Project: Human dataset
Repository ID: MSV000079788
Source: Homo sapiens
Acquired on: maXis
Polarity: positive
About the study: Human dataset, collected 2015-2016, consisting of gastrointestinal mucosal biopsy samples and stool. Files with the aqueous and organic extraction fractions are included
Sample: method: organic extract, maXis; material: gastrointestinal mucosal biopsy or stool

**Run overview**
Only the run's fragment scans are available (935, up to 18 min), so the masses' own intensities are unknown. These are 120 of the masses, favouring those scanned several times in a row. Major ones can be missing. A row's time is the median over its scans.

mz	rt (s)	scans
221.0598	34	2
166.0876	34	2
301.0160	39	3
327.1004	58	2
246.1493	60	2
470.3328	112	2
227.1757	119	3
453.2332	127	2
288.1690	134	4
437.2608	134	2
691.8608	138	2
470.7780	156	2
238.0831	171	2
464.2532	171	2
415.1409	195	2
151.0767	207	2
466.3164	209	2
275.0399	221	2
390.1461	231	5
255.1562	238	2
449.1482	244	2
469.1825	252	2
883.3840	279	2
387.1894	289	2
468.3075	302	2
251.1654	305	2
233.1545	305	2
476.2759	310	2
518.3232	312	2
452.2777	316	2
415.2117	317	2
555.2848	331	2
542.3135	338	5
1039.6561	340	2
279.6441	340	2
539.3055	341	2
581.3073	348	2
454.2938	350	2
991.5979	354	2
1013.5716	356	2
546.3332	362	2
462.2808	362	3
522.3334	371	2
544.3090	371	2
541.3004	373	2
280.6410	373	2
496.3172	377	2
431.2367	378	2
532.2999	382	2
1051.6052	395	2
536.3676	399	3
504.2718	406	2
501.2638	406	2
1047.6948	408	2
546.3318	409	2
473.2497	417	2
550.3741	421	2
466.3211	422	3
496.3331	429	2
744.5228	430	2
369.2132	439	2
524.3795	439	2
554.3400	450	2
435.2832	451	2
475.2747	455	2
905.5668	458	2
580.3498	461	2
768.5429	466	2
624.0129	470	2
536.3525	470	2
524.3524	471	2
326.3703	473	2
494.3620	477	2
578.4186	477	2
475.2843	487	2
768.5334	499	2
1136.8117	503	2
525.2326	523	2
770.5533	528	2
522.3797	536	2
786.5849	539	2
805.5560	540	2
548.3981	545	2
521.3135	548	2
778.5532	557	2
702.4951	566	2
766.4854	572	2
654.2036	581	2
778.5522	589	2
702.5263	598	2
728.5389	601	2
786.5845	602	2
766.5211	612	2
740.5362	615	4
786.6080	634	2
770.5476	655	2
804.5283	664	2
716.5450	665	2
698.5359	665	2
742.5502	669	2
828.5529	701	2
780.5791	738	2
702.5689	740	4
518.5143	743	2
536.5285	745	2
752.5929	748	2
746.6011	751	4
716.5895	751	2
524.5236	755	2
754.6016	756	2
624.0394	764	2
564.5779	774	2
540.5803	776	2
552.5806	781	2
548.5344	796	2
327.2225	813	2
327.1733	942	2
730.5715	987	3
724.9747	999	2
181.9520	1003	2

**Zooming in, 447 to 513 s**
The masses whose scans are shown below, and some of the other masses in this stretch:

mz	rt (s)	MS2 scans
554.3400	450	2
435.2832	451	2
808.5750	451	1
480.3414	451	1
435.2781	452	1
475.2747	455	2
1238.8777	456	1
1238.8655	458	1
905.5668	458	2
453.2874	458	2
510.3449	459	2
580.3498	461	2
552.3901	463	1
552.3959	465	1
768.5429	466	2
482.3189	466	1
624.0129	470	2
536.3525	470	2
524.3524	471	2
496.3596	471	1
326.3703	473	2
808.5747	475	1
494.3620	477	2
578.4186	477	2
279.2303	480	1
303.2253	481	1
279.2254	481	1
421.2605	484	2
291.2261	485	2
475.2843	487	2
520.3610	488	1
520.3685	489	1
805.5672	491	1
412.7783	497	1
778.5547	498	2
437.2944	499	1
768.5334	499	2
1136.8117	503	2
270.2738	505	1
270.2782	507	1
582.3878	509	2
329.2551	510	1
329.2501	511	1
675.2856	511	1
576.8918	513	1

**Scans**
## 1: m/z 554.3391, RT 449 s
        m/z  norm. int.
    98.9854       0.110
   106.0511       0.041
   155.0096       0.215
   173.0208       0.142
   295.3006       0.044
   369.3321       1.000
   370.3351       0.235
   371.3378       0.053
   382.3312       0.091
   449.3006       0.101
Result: Composition C26H53NO9P+; not identified further. Likely class: Glycerophospholipids.
Peak assignments: 382.3312 C23H44NO3+ (C3H9O6P lost) | 295.3006 C20H39O+ | 173.0208 C3H10O6P+ | 155.0096 C3H8O5P+ | 106.0511 C3H8NO3+ | 98.9854 H4O4P+

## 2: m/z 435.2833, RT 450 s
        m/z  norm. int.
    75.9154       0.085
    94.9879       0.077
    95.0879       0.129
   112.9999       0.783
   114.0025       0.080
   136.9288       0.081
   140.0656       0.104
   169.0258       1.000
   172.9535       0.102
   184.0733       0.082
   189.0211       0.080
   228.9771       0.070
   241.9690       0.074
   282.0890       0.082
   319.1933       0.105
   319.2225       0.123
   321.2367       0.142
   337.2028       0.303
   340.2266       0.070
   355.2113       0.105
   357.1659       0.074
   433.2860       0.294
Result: Tentative composition C22H44O6P+. This scan alone may not settle the call.
Peak assignments: 169.0258 C4H10O5P+ | 112.9999 CH6O4P+ | 95.0879 C7H11+ | 94.9879 CH4O3P+

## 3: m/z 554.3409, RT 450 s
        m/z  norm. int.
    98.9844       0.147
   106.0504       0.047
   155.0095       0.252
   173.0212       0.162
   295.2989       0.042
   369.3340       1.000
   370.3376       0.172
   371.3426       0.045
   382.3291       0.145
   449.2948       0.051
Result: Probably LPS 20:0, C26H52NO9P, as [M+H]+.
Peak assignments: 449.2948 C26H41O6+ | 295.2989 C20H39O+ | 173.0212 C3H10O6P+ | 155.0095 C3H8O5P+ | 106.0504 C3H8NO3+ | 98.9844 H4O4P+

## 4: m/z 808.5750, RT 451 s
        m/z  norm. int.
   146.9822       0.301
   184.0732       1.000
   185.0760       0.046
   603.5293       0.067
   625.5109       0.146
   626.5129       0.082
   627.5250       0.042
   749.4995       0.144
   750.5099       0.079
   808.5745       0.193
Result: Tentative composition C42H83NO11P+. This scan alone may not settle the call.
Ranked candidates for C42H82NO11P [M+H]+: CCCCCCCCCCCCCCCC(=O)OCC(COP(=O)([O-])OCC[N+](C)(C)C)OC(=O)CCCCCCCC1OOC(CCCCCCCC)O1 0.23 | not listed 0.77
Peak assignments: 808.5745 C42H83NO11P+ (precursor) | 749.4995 C39H74O11P+ (C3H9N lost) | 184.0732 C5H15NO4P+

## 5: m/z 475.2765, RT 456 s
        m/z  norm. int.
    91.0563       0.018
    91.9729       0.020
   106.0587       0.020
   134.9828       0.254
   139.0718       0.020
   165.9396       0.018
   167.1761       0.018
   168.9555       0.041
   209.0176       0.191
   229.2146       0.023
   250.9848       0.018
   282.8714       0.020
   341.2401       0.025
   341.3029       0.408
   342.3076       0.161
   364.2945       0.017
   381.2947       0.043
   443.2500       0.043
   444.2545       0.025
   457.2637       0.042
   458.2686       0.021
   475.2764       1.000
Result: [M+Na]+ of C22H45O7P; a weak lead is CCCCCCCCCCCCCCCCCC(=O)OCC(O)COP(=O)(O)OC or something close to it. Likely class: Glycerophospholipids.
Ranked candidates for C22H45O7P [M+Na]+: CCCCCCCCCCCCCCCCCC(=O)OCC(O)COP(=O)(O)OC 0.34 | CCCCCCCCCCCCCCCCCC(=O)OC(CO)COP(=O)(O)OC (in silico) 0.04 | not listed 0.62
Peak assignments: 475.2764 C22H45NaO7P+ (precursor) | 341.3029 C21H41O3+ (CH4NaO4P lost) | 139.0718 C6H12NaO2+ | 134.9828 CH5NaO4P+ | 91.0563 C7H7+

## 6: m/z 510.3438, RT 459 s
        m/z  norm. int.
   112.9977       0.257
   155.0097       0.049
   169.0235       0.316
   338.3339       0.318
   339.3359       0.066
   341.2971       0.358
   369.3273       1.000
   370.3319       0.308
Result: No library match. No formula scored well. Neutral losses: C2H8NO4P to 369.3273. By mass alone: 169.0235 C6H5N2O4+.

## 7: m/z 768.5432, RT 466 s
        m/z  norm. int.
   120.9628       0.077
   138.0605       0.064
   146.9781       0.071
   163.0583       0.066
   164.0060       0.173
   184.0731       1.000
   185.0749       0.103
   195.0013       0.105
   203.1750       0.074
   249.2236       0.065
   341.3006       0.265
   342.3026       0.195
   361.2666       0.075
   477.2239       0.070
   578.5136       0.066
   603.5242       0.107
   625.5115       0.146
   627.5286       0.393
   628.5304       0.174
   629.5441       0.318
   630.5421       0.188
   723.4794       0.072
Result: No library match. No formula scored well. Neutral losses: C2H8NO4P to 627.5286.

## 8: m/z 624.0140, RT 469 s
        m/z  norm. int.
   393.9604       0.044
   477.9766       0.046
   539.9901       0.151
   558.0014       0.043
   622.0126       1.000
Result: Reads as inorganic or metal-containing ion.

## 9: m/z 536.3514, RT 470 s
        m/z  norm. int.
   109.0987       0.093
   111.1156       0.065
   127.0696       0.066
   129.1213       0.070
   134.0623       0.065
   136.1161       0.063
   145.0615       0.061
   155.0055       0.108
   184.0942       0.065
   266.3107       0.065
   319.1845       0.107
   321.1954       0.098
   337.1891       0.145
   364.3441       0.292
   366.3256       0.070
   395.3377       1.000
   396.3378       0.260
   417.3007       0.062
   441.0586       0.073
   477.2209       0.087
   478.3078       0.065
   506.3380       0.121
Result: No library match. No formula scored well. Neutral losses: C2H8NO4P to 395.3377. By mass alone: 111.1156 C8H15+.

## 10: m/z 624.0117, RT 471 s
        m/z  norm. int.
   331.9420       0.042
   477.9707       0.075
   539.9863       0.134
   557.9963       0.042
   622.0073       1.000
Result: Reads as inorganic or metal-containing ion. This scan alone may not settle the call.

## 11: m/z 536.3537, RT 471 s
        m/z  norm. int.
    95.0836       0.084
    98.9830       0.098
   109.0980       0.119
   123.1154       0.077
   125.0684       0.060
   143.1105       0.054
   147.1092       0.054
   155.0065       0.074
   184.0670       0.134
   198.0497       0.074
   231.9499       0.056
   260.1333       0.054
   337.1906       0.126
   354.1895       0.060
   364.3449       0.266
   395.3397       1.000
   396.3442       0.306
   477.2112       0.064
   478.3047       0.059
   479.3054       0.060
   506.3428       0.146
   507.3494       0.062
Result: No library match. No formula scored well. Neutral losses: CH2O to 506.3428, C2H8NO4P to 395.3397.

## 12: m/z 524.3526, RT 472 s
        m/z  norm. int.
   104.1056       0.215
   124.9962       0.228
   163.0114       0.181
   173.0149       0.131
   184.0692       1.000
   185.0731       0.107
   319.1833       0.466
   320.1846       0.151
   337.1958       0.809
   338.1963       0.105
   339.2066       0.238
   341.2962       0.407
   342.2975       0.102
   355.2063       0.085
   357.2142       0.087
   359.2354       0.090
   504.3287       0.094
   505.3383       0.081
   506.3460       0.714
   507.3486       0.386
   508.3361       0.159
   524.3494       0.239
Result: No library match. No formula scored well. Neutral losses: H2O to 506.3460. By mass alone: 104.1056 C5H14NO+.

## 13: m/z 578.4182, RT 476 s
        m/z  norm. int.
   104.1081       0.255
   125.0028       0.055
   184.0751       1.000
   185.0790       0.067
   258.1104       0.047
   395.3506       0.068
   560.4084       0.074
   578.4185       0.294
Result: Level 3: LPC 22:1 | C30H60NO7P | [M+H]+.
Peak assignments: 578.4185 C30H61NO7P+ (precursor) | 560.4084 C30H59NO6P+ (H2O lost) | 395.3506 C25H47O3+ (C5H14NO4P lost) | 258.1104 C8H21NO6P+ | 104.1081 C5H14NO+

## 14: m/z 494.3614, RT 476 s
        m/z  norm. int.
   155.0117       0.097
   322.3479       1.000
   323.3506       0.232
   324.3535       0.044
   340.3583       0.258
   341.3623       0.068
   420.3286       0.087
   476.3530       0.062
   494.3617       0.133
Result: C25H52NO6P, [M+H]+: LPE O-20:1 or an isomer (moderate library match). Compound class: ether lysophosphatidylethanolamine.
Peak assignments: 494.3617 C25H53NO6P+ (precursor) | 476.3530 C25H51NO5P+ (H2O lost) | 420.3286 C22H47NO4P+ (C3H6O2 lost) | 340.3583 C22H46NO+ (C3H7O5P lost) | 322.3479 C22H44N+ (C3H9O6P lost)

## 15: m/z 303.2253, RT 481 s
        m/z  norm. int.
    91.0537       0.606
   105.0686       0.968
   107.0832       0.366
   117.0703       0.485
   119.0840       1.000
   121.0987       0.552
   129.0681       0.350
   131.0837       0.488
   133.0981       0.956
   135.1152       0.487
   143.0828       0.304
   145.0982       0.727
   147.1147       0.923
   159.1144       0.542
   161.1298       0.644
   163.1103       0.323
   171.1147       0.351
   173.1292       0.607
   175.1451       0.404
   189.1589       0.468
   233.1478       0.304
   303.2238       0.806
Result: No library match. No formula scored well.

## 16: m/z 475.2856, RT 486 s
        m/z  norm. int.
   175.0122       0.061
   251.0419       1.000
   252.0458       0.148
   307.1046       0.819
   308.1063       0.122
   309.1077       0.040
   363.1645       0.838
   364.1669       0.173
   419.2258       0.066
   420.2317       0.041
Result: Tentative composition C24H44O7P+. This ion alone may not settle the call. Much of the strong signal is not assigned to this ion.

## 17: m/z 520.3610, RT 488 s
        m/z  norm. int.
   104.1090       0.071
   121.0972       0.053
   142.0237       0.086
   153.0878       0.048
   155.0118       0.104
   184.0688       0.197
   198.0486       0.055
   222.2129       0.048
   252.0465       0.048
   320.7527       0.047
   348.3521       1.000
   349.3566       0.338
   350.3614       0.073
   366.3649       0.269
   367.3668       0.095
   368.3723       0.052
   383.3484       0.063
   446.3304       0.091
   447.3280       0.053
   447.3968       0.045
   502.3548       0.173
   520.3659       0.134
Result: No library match. No formula scored well. Neutral losses: H2O to 502.3548. By mass alone: 104.1090 C5H14NO+.

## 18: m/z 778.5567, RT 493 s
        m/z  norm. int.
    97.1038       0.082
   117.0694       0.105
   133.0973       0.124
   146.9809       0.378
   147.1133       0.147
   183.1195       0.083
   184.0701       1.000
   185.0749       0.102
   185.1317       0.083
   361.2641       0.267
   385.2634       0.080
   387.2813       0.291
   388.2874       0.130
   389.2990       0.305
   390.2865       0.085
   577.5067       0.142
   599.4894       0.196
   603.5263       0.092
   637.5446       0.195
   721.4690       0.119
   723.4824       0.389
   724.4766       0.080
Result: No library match. No formula scored well. Neutral losses: C2H8NO4P to 637.5446.

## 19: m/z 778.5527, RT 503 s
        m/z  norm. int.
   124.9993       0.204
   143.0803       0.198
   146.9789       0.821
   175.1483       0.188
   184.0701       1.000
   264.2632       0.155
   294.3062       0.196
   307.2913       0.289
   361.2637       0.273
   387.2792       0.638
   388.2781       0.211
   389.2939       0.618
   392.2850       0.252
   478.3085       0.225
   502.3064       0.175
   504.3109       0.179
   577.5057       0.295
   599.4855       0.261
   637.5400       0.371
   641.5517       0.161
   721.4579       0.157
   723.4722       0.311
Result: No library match. No formula scored well. Neutral losses: C2H8NO4P to 637.5400.

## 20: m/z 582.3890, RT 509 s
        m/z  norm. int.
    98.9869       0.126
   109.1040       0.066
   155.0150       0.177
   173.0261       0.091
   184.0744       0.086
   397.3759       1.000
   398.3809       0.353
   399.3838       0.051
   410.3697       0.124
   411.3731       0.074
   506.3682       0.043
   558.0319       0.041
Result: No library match. Candidate ion formulas, none certain: C32H57NO6P+, score 0.08.

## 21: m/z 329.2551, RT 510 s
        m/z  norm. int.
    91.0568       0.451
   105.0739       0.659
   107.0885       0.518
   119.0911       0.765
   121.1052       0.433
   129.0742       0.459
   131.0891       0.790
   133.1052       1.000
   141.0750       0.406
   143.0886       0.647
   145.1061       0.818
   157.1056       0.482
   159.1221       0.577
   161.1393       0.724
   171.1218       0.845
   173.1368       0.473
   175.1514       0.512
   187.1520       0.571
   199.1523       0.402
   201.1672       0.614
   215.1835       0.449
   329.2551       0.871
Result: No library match. No formula scored well.

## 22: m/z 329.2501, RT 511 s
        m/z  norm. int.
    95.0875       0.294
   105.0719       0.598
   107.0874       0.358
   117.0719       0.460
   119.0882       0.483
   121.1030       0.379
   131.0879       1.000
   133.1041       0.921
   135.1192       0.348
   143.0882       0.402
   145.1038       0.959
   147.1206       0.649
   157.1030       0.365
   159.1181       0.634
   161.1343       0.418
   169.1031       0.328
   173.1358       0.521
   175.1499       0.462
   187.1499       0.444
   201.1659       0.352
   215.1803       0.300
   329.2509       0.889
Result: Composition C22H33O2+; not identified further.
Peak assignments: 329.2509 C22H33O2+ (precursor) | 215.1803 C16H23+ (C6H10O2 lost) | 201.1659 C15H21+ (C7H12O2 lost) | 187.1499 C14H19+ (C8H14O2 lost) | 175.1499 C13H19+ (C9H14O2 lost) | 169.1031 C13H13+ (C9H20O2 lost) | 161.1343 C12H17+ (C10H16O2 lost) | 159.1181 C12H15+ (C10H18O2 lost) | 157.1030 C12H13+ (C10H20O2 lost) | 135.1192 C10H15+ (C12H18O2 lost) | 131.0879 C10H11+ (C12H22O2 lost) | 121.1030 C9H13+ | 117.0719 C9H9+ | 107.0874 C8H11+ | 105.0719 C8H9+ | 95.0875 C7H11+

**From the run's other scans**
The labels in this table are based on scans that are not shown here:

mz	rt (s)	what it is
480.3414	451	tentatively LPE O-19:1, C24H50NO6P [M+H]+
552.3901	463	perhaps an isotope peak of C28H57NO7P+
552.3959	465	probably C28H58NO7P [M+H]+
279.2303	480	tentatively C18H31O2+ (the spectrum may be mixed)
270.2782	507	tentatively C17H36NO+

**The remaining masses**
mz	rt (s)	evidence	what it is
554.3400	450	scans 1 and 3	likely LPS 20:0, C26H52NO9P [M+H]+
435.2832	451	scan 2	tentatively C22H44O6P+
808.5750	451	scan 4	tentatively C42H83NO11P+
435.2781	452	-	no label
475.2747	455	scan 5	tentatively CCCCCCCCCCCCCCCCCC(=O)OCC(O)COP(=O)(O)OC or an isomer, C22H45O7P [M+Na]+
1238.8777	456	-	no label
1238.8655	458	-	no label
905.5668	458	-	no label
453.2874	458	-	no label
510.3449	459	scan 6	no label
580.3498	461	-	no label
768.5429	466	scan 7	no label
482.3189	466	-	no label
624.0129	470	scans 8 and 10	probably an inorganic or metal-containing ion
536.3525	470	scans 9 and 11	no label
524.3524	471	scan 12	no label
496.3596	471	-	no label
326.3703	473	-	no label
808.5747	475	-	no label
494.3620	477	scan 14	tentatively LPE O-20:1 or an isomer, C25H52NO6P [M+H]+
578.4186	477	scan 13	LPC 22:1, C30H60NO7P [M+H]+
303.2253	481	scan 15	no label
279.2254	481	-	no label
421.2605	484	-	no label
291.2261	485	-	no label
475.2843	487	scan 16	tentatively C24H44O7P+ (the spectrum may be mixed)
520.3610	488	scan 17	no label
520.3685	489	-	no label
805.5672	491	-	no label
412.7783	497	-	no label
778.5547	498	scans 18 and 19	no label
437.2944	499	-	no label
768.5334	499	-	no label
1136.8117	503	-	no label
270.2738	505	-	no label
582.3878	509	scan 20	no label
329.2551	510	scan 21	no label
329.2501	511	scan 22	C22H33O2+
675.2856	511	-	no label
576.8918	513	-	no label